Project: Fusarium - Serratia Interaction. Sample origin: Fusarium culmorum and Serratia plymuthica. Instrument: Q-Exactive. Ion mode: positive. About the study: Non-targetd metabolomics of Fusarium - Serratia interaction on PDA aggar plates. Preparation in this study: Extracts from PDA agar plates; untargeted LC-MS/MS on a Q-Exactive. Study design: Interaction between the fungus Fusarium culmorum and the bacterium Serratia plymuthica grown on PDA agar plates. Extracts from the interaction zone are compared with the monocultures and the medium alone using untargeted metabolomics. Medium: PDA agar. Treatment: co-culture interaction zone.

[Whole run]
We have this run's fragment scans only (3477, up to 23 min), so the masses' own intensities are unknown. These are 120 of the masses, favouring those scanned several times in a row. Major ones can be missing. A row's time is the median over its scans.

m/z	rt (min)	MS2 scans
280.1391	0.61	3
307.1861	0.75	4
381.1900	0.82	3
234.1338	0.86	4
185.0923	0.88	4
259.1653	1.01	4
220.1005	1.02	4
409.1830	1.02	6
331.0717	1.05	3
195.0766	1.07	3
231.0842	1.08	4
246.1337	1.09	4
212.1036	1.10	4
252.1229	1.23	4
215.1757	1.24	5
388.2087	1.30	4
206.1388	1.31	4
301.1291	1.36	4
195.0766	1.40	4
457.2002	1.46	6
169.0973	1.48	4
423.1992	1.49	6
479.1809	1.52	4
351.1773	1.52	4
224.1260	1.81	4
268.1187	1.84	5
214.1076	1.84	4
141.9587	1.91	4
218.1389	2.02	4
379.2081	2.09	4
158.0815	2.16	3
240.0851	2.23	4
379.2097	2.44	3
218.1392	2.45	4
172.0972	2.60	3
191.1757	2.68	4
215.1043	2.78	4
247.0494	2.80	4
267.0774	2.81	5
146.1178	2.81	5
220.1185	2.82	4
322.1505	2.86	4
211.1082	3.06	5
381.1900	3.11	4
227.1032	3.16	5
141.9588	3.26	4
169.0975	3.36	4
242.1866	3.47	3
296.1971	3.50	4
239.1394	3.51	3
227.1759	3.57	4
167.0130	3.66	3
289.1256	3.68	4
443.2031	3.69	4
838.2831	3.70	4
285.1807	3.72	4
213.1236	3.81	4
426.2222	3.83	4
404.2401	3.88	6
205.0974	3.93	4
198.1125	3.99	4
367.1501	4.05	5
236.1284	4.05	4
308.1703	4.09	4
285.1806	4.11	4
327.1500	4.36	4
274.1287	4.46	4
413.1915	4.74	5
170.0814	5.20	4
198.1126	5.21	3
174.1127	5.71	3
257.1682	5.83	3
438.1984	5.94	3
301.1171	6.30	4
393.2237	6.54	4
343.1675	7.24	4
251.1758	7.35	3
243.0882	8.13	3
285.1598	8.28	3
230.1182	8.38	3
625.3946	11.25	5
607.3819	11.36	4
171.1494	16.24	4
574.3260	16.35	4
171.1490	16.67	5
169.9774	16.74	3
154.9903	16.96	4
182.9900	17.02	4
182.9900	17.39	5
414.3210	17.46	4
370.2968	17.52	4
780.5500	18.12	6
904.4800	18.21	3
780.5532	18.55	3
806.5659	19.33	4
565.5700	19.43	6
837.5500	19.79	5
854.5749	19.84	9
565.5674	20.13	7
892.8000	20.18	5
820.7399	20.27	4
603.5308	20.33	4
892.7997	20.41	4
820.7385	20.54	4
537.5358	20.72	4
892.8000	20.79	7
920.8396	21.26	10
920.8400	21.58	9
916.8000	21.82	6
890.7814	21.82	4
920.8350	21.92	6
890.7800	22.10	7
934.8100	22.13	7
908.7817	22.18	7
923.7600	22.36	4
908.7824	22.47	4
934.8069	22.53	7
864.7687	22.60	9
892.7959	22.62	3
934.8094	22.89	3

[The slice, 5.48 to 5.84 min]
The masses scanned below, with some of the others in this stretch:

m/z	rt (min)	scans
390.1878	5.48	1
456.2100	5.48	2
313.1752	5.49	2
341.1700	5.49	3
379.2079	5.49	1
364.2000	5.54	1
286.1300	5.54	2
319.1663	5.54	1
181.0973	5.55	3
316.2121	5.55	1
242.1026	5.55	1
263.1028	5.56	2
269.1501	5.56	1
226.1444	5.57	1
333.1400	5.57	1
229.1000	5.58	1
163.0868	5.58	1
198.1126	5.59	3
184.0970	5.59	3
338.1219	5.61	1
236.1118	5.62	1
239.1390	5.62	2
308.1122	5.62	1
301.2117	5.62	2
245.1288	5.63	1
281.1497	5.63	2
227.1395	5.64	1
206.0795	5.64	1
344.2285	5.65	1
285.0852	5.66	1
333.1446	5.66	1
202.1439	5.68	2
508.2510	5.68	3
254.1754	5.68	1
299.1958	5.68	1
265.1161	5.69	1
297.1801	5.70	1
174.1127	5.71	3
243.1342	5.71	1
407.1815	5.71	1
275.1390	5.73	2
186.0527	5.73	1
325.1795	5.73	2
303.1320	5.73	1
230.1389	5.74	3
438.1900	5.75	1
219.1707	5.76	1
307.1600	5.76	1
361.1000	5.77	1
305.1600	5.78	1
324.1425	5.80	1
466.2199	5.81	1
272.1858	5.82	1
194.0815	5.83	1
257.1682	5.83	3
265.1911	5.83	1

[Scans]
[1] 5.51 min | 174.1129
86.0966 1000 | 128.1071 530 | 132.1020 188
[M+H]+ of C8H15NO3; a weak lead is N-acetyl-l-leucine, CC(=O)NC(CC(C)C)C(=O)O or something close to it. (p = 0.63). Likely class: Carboxylic acids and derivatives.
Peaks: 86.0966: C5H12N+ (C3H4O3 lost); 128.1071: C7H14NO+ (CH2O2 lost); 132.1020: C6H14NO2+ (C2H2O lost)

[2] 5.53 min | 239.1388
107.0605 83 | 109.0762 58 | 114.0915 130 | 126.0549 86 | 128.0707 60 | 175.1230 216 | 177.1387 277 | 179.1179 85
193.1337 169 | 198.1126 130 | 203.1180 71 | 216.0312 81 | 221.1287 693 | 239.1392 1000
Ion formula C12H19N2O3+; adduct and structure open. (p = 0.96).
Peaks: 107.0605: C6H7N2+; 109.0762: C6H9N2+; 114.0915: C6H12NO+; 126.0549: C6H8NO2+; 128.0707: C6H10NO2+; 175.1230: C11H15N2+ (CH2O2 + H2O lost); 177.1387: C11H17N2+ (CH2O3 lost); 179.1179: C10H15N2O+ (C2H4O2 lost); 193.1337: C11H17N2O+ (CH2O2 lost); 198.1126: C10H16NO3+ (C2H3N lost); 203.1180: C12H15N2O+ (2 H2O lost); 221.1287: C12H17N2O2+ (H2O lost); 239.1392: precursor

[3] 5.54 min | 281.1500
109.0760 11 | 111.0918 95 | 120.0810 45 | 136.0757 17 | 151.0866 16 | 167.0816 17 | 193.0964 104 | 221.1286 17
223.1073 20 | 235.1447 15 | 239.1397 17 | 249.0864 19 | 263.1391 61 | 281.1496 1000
C14H21N2O4+; most likely C14H20N2O4 as [M+H]+. No structure assigned. (p = 0.75).
Peaks: 109.0760: C6H9N2+; 111.0918: C6H11N2+; 120.0810: C8H10N+; 136.0757: C8H10NO+; 151.0866: C8H11N2O+; 167.0816: C8H11N2O2+; 193.0964: C10H13N2O2+ (C4H8O2 lost); 221.1286: C12H17N2O2+ (C2H4O2 lost); 223.1073: C11H15N2O3+ (C3H6O lost); 235.1447: C13H19N2O2+ (CH2O2 lost); 239.1397: C12H19N2O3+ (C2H2O lost); 263.1391: C14H19N2O3+ (H2O lost); 281.1496: precursor

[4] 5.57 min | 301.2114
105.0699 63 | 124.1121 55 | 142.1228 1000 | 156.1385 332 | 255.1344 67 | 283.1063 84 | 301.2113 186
C15H29N2O4+; most likely C15H28N2O4 as [M+H]+. No structure assigned. (p = 0.88). Likely class: Carboxylic acids and derivatives.
Peaks: 105.0699: C8H9+; 124.1121: C8H14N+; 142.1228: C8H16NO+; 156.1385: C9H18NO+; 301.2113: precursor

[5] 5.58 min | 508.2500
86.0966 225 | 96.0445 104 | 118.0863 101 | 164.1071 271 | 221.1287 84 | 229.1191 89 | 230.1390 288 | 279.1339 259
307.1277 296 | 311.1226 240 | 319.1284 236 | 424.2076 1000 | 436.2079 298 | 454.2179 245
Mass differences fit 3 H2O to 454.2179. Small ions: 118.0863 C5H12NO2+, 96.0445 C5H6NO+, 86.0966 C5H12N+. Commonly read as 86.0966 (leucine or isoleucine immonium), though other structures fit.

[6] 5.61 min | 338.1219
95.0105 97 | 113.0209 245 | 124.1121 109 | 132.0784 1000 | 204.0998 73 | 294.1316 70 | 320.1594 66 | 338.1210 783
Tentative composition C14H21NNaO7+. This ion alone may not settle the call. (p = 0.85).
Peaks: 95.0105: C3H4NaO2+; 113.0209: C3H6NaO3+; 124.1121: C8H14N+; 132.0784: C7H11NNa+; 204.0998: C10H15NNaO2+; 294.1316: C13H21NNaO5+ (CO2 lost); 338.1210: precursor

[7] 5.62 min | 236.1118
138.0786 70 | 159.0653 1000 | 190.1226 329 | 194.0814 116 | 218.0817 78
C9H18NO6+; most likely C9H14O6 as [M+NH4]+. No structure assigned. A better scan would help confirm this. (p = 0.91).
Peaks: 159.0653: C7H11O4+ (C2H7NO2 lost)
Possible structures for C9H14O6 [M+NH4]+ (probability): 0.22 triacetin, CC(=O)OCC(COC(C)=O)OC(C)=O; 0.08 1,1-diacetyloxypropan-2-yl acetate, CC(=O)OC(C)C(OC(C)=O)OC(C)=O; 0.08 6-(acetyloxymethoxy)-6-oxohexanoic acid, CC(=O)OCOC(=O)CCCCC(=O)O; 0.05 3,3-diacetyloxypropyl acetate, CC(=O)OCCC(OC(C)=O)OC(C)=O; 0.57 none of these

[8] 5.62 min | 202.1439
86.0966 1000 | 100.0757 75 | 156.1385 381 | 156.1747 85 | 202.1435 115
C10H20NO3+; most likely C10H19NO3 as [M+H]+. No structure assigned. (p = 0.99). Likely class: Carboxylic acids and derivatives.
Peaks: 86.0966: C5H12N+; 100.0757: C5H10NO+; 156.1385: C9H18NO+ (CH2O2 lost); 202.1435: precursor
Possible structures for C10H19NO3 [M+H]+ (probability): 0.34 C4:0 N-Acyl Leucine, CCCC(=O)NC(CC(C)C)C(=O)O; 0.06 N-butyryl-isoleucine, CCCC(=O)NC(C(=O)O)C(C)CC; 0.04 3-methyl-2-(2-methylpropanoylamino)pentanoic acid, CCC(C)C(NC(=O)C(C)C)C(=O)O; 0.03 4-methyl-2-(2-methylpropanoylamino)pentanoic acid, CC(C)CC(NC(=O)C(C)C)C(=O)O (in silico); 0.53 none of these

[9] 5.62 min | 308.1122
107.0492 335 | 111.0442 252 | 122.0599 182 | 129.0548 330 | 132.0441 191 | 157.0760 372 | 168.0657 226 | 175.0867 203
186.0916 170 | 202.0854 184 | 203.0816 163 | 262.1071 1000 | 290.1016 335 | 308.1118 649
Ion formula C15H18NO6+; adduct and structure open. (p = 0.99).
Peaks: 107.0492: C7H7O+; 111.0442: C6H7O2+; 122.0599: C7H8NO+; 129.0548: C6H9O3+; 132.0441: C8H6NO+; 168.0657: C8H10NO3+; 186.0916: C12H12NO+; 202.0854: C12H12NO2+; 262.1071: C14H16NO4+ (CH2O2 lost); 290.1016: C15H16NO5+ (H2O lost); 308.1118: precursor

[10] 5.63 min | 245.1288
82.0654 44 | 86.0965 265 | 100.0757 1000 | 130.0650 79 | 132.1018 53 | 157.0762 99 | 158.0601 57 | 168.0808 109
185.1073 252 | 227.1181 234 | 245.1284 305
Ion formula C14H17N2O2+; adduct and structure open. (p = 1.00).
Peaks: 82.0654: C5H8N+; 86.0965: C5H12N+; 100.0757: C5H10NO+; 130.0650: C9H8N+; 157.0762: C10H9N2+ (C4H8O2 lost); 158.0601: C10H8NO+ (C4H9NO lost); 168.0808: C12H10N+ (C2H7NO2 lost); 185.1073: C12H13N2+ (C2H4O2 lost); 227.1181: C14H15N2O+ (H2O lost); 245.1284: precursor

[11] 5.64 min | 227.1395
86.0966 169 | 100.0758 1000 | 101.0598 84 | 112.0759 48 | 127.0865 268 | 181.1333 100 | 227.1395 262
C11H19N2O3+; most likely C11H18N2O3 as [M+H]+. No structure assigned. (p = 0.70). Likely class: Carboxylic acids and derivatives.
Peaks: 86.0966: C5H12N+; 100.0758: C5H10NO+; 101.0598: C5H9O2+; 112.0759: C6H10NO+; 127.0865: C6H11N2O+; 181.1333: C10H17N2O+ (CH2O2 lost); 227.1395: precursor

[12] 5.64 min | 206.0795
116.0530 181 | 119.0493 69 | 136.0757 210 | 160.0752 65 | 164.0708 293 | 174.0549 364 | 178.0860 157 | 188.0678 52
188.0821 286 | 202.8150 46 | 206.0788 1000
Ion formula C9H13NNaO3+; adduct and structure open. This ion alone may not settle the call.

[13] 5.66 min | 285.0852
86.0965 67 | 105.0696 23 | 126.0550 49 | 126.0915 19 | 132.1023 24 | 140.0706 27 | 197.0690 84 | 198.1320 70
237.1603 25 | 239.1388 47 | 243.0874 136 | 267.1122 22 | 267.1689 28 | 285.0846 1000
Tentative composition C13H14N2NaO4+.

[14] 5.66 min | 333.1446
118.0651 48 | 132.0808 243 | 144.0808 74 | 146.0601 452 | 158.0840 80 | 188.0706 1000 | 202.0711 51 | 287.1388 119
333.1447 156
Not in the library, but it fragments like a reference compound (O=C(O)CCCC(NC(Cc1c[nH]c2ccccc12)C(=O)O)C(=O)O) offset by -15.9949 = -O. That gives C17H20N2O5 ([M+H]+). Reads as one oxygen fewer (a deoxy form).
Peaks: 118.0651: C8H8N+; 132.0808: C9H10N+; 144.0808: C10H10N+; 146.0601: C9H8NO+; 188.0706: C11H10NO2+; 202.0711: C8H12NO5+; 287.1388: C16H19N2O3+ (CH2O2 lost); 333.1447: precursor

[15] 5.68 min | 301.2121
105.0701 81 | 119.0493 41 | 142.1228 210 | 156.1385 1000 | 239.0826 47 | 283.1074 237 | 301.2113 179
C15H29N2O4+; most likely C15H28N2O4 as [M+H]+. No structure assigned. (p = 0.87).
Peaks: 105.0701: C8H9+; 119.0493: C8H7O+; 142.1228: C8H16NO+; 156.1385: C9H18NO+; 301.2113: precursor

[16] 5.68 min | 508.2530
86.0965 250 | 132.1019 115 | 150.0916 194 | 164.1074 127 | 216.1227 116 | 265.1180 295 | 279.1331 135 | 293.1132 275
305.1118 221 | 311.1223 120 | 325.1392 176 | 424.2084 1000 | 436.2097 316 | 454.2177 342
Small ions: 164.1074 C10H14NO+, 150.0916 C9H12NO+, 86.0965 C5H12N+. Commonly read as 86.0965 (leucine or isoleucine immonium), though other structures fit.

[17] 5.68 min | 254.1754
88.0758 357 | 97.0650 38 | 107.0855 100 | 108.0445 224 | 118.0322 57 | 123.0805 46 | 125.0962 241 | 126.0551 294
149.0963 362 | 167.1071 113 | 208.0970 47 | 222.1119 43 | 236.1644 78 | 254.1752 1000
C14H24NO3+; most likely C14H23NO3 as [M+H]+. No structure assigned. (p = 0.72).
Peaks: 88.0758: C4H10NO+; 97.0650: C6H9O+; 107.0855: C8H11+; 108.0445: C6H6NO+; 123.0805: C8H11O+; 125.0962: C8H13O+; 126.0551: C6H8NO2+; 149.0963: C10H13O+; 167.1071: C10H15O2+ (C4H9NO lost); 236.1644: C14H22NO2+ (H2O lost); 254.1752: precursor

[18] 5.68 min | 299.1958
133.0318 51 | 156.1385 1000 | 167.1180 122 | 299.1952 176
C15H27N2O4+; most likely C15H26N2O4 as [M+H]+. No structure assigned. (p = 0.78). Likely class: Carboxylic acids and derivatives.
Peaks: 156.1385: C9H18NO+; 167.1180: C9H15N2O+; 299.1952: precursor

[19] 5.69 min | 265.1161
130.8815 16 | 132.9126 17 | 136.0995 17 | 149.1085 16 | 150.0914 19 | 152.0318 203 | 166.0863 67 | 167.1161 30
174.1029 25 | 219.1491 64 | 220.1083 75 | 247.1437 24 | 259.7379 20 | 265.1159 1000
Ion formula C11H18N2NaO4+; adduct and structure open. (p = 0.94).
Peaks: 150.0914: C9H12NO+; 152.0318: C5H7NNaO3+; 166.0863: C9H12NO2+ (C2H6NNaO2 lost); 167.1161: C7H16N2NaO+ (C4H2O3 lost); 265.1159: precursor

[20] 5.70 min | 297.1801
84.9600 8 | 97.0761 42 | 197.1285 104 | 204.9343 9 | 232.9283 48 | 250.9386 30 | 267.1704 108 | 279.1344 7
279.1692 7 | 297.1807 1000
Mass differences fit CH2O to 267.1704. Small ions: 97.0761 C5H9N2+.

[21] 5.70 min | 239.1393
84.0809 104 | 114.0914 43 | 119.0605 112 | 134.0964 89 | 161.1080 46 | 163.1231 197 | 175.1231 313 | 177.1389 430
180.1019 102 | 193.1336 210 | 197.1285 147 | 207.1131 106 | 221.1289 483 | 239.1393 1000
Ion formula C12H19N2O3+; adduct and structure open. (p = 1.00). Likely class: Carboxylic acids and derivatives.
Peaks: 84.0809: C5H10N+; 114.0914: C6H12NO+; 119.0605: C7H7N2+; 134.0964: C9H12N+; 161.1080: C10H13N2+ (C2H6O3 lost); 163.1231: C10H15N2+ (C2H4O3 lost); 175.1231: C11H15N2+ (CH2O2 + H2O lost); 177.1389: C11H17N2+ (CH2O3 lost); 180.1019: C10H14NO2+ (C2H5NO lost); 193.1336: C11H17N2O+ (CH2O2 lost); 197.1285: C10H17N2O2+ (C2H2O lost); 207.1131: C11H15N2O2+ (CH4O lost); 221.1289: C12H17N2O2+ (H2O lost); 239.1393: precursor

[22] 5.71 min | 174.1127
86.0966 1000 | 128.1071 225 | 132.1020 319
[M+H]+ of C8H15NO3; a weak lead is N-acetyl-l-leucine, CC(=O)NC(CC(C)C)C(=O)O or something close to it. (p = 0.63). Likely class: Carboxylic acids and derivatives.
Peaks: 86.0966: C5H12N+ (C3H4O3 lost); 128.1071: C7H14NO+ (CH2O2 lost); 132.1020: C6H14NO2+ (C2H2O lost)

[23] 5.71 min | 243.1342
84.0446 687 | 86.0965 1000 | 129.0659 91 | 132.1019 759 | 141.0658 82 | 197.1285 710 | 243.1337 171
C11H19N2O4+; most likely C11H18N2O4 as [M+H]+. No structure assigned. (p = 0.83). Likely class: Carboxylic acids and derivatives.
Peaks: 84.0446: C4H6NO+; 86.0965: C5H12N+; 129.0659: C5H9N2O2+; 132.1019: C6H14NO2+; 141.0658: C6H9N2O2+; 197.1285: C10H17N2O2+ (CH2O2 lost); 243.1337: precursor
Possible structures for C11H18N2O4 [M+H]+ (probability): 0.07 3-(5-butan-2-yl-3,6-dioxopiperazin-2-yl)propanoic acid, CCC(C)C1NC(=O)C(CCC(=O)O)NC1=O; 0.06 PyroglutamylIsoleucine, CCC(C)C(NC(=O)C1CCC(=O)N1)C(=O)O; 0.05 Pyroglutamylleucine, CC(C)CC(NC(=O)C1CCC(=O)N1)C(=O)O; 0.82 none of these

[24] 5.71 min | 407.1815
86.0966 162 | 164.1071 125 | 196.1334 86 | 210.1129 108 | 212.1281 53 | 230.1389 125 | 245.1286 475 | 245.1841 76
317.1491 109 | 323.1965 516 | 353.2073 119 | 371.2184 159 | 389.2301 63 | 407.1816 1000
Tentative composition C20H27N2O7+. This spectrum alone may not be enough to confirm it. (p = 0.61).
Peaks: 86.0966: C5H12N+; 164.1071: C10H14NO+; 196.1334: C11H18NO2+; 210.1129: C11H16NO3+; 212.1281: C11H18NO3+; 230.1389: C11H20NO4+; 245.1286: C14H17N2O2+; 317.1491: C17H21N2O4+ (C3H6O3 lost); 323.1965: C17H27N2O4+ (C3O3 lost); 407.1816: precursor

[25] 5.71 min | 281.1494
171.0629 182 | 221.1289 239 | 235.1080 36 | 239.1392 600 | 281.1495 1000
Tentative composition C14H21N2O4+. A better scan would help confirm this. (p = 0.80).
Peaks: 221.1289: C12H17N2O2+ (C2H4O2 lost); 235.1080: C12H15N2O3+ (C2H6O lost); 239.1392: C12H19N2O3+ (C2H2O lost); 281.1495: precursor

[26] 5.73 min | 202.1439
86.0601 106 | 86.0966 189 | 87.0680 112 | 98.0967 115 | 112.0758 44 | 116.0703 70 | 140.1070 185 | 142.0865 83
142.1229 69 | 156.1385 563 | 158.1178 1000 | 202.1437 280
C10H20NO3+; most likely C10H19NO3 as [M+H]+. No structure assigned. (p = 0.98). Likely class: Carboxylic acids and derivatives.
Peaks: 86.0601: C4H8NO+; 86.0966: C5H12N+; 98.0967: C6H12N+; 112.0758: C6H10NO+ (C4H10O2 lost); 116.0703: C5H10NO2+ (C5H10O lost); 140.1070: C8H14NO+ (C2H6O2 lost); 142.0865: C7H12NO2+ (C3H8O lost); 142.1229: C8H16NO+ (C2H4O2 lost); 156.1385: C9H18NO+ (CH2O2 lost); 158.1178: C8H16NO2+ (C2H4O lost); 202.1437: precursor
Possible structures for C10H19NO3 [M+H]+ (probability): 0.13 CC(=O)C(C)NC(CC(C)C)C(=O)O (in silico); 0.87 none of these

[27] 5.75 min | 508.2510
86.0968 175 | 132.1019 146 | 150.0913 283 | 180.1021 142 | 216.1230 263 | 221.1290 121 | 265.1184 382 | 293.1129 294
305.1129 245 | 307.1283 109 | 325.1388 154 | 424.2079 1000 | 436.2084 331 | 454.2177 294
Mass differences fit 3 H2O to 454.2177. Small ions: 86.0968 C5H12N+. Commonly read as 86.0968 (leucine or isoleucine immonium), though other structures fit.

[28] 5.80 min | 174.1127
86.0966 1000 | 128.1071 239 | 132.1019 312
[M+H]+ of C8H15NO3; a weak lead is N-acetyl-l-leucine, CC(=O)NC(CC(C)C)C(=O)O or something close to it. (p = 0.63). Likely class: Carboxylic acids and derivatives.
Peaks: 86.0966: C5H12N+ (C3H4O3 lost); 128.1071: C7H14NO+ (CH2O2 lost); 132.1019: C6H14NO2+ (C2H2O lost)

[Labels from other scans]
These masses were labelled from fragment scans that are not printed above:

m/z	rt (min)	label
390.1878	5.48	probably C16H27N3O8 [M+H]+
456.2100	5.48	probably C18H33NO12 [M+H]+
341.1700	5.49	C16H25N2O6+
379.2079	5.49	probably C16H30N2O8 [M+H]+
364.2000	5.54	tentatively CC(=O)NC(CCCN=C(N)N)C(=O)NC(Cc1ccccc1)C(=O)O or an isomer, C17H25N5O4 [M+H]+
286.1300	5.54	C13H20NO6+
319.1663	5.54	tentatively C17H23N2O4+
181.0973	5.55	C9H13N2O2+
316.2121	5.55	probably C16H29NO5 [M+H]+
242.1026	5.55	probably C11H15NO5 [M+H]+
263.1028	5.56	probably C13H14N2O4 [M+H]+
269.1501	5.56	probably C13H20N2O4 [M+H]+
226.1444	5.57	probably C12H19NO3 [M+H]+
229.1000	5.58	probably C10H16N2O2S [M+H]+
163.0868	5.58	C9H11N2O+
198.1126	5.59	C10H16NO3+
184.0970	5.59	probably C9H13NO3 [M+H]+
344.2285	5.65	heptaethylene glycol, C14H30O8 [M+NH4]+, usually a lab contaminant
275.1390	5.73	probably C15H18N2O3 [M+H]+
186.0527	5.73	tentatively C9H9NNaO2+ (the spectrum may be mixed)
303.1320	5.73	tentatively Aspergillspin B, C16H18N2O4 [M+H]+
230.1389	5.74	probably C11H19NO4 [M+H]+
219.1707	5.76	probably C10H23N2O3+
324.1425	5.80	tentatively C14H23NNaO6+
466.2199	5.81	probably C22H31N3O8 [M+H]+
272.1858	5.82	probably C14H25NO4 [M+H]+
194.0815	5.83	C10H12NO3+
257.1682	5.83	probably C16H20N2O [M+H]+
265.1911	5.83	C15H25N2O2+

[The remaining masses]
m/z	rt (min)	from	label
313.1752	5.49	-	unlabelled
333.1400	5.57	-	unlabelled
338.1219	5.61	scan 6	tentatively C14H21NNaO7+
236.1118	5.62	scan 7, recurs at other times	probably C9H14O6 [M+NH4]+ (perhaps background, or a peak's tail)
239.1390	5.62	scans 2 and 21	C12H19N2O3+
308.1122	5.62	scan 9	C15H18NO6+
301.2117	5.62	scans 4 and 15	probably C15H28N2O4 [M+H]+
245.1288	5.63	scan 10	C14H17N2O2+
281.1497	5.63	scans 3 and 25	probably C14H20N2O4 [M+H]+
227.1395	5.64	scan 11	probably C11H18N2O3 [M+H]+
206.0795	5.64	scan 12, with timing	probably [M+Na]+ of the molecule that gives 184.0970 (C9H13NO3)
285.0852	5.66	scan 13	tentatively C13H14N2NaO4+
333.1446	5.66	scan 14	probably C17H20N2O5 [M+H]+
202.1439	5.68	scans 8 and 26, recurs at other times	probably C10H19NO3 [M+H]+ (perhaps background, or a peak's tail)
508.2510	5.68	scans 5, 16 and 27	unlabelled
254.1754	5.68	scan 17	probably C14H23NO3 [M+H]+
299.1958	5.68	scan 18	probably C15H26N2O4 [M+H]+
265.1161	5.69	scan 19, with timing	probably [M+Na]+ of the molecule that gives 243.1342 (C11H18N2O4)
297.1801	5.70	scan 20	unlabelled
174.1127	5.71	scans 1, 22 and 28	tentatively N-acetyl-l-leucine or an isomer, C8H15NO3 [M+H]+
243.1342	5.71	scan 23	probably C11H18N2O4 [M+H]+
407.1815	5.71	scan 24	tentatively C20H27N2O7+
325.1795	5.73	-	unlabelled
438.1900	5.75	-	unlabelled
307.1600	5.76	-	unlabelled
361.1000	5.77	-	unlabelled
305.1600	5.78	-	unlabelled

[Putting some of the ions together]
- At 5.59 min, 2 masses probably come from one molecule, C9H13NO3: 184.0970 [M+H]+ and 206.0795 [M+Na]+.
- At 5.71 min, 2 masses probably come from one molecule, C11H18N2O4: 243.1342 [M+H]+ and 265.1161 [M+Na]+.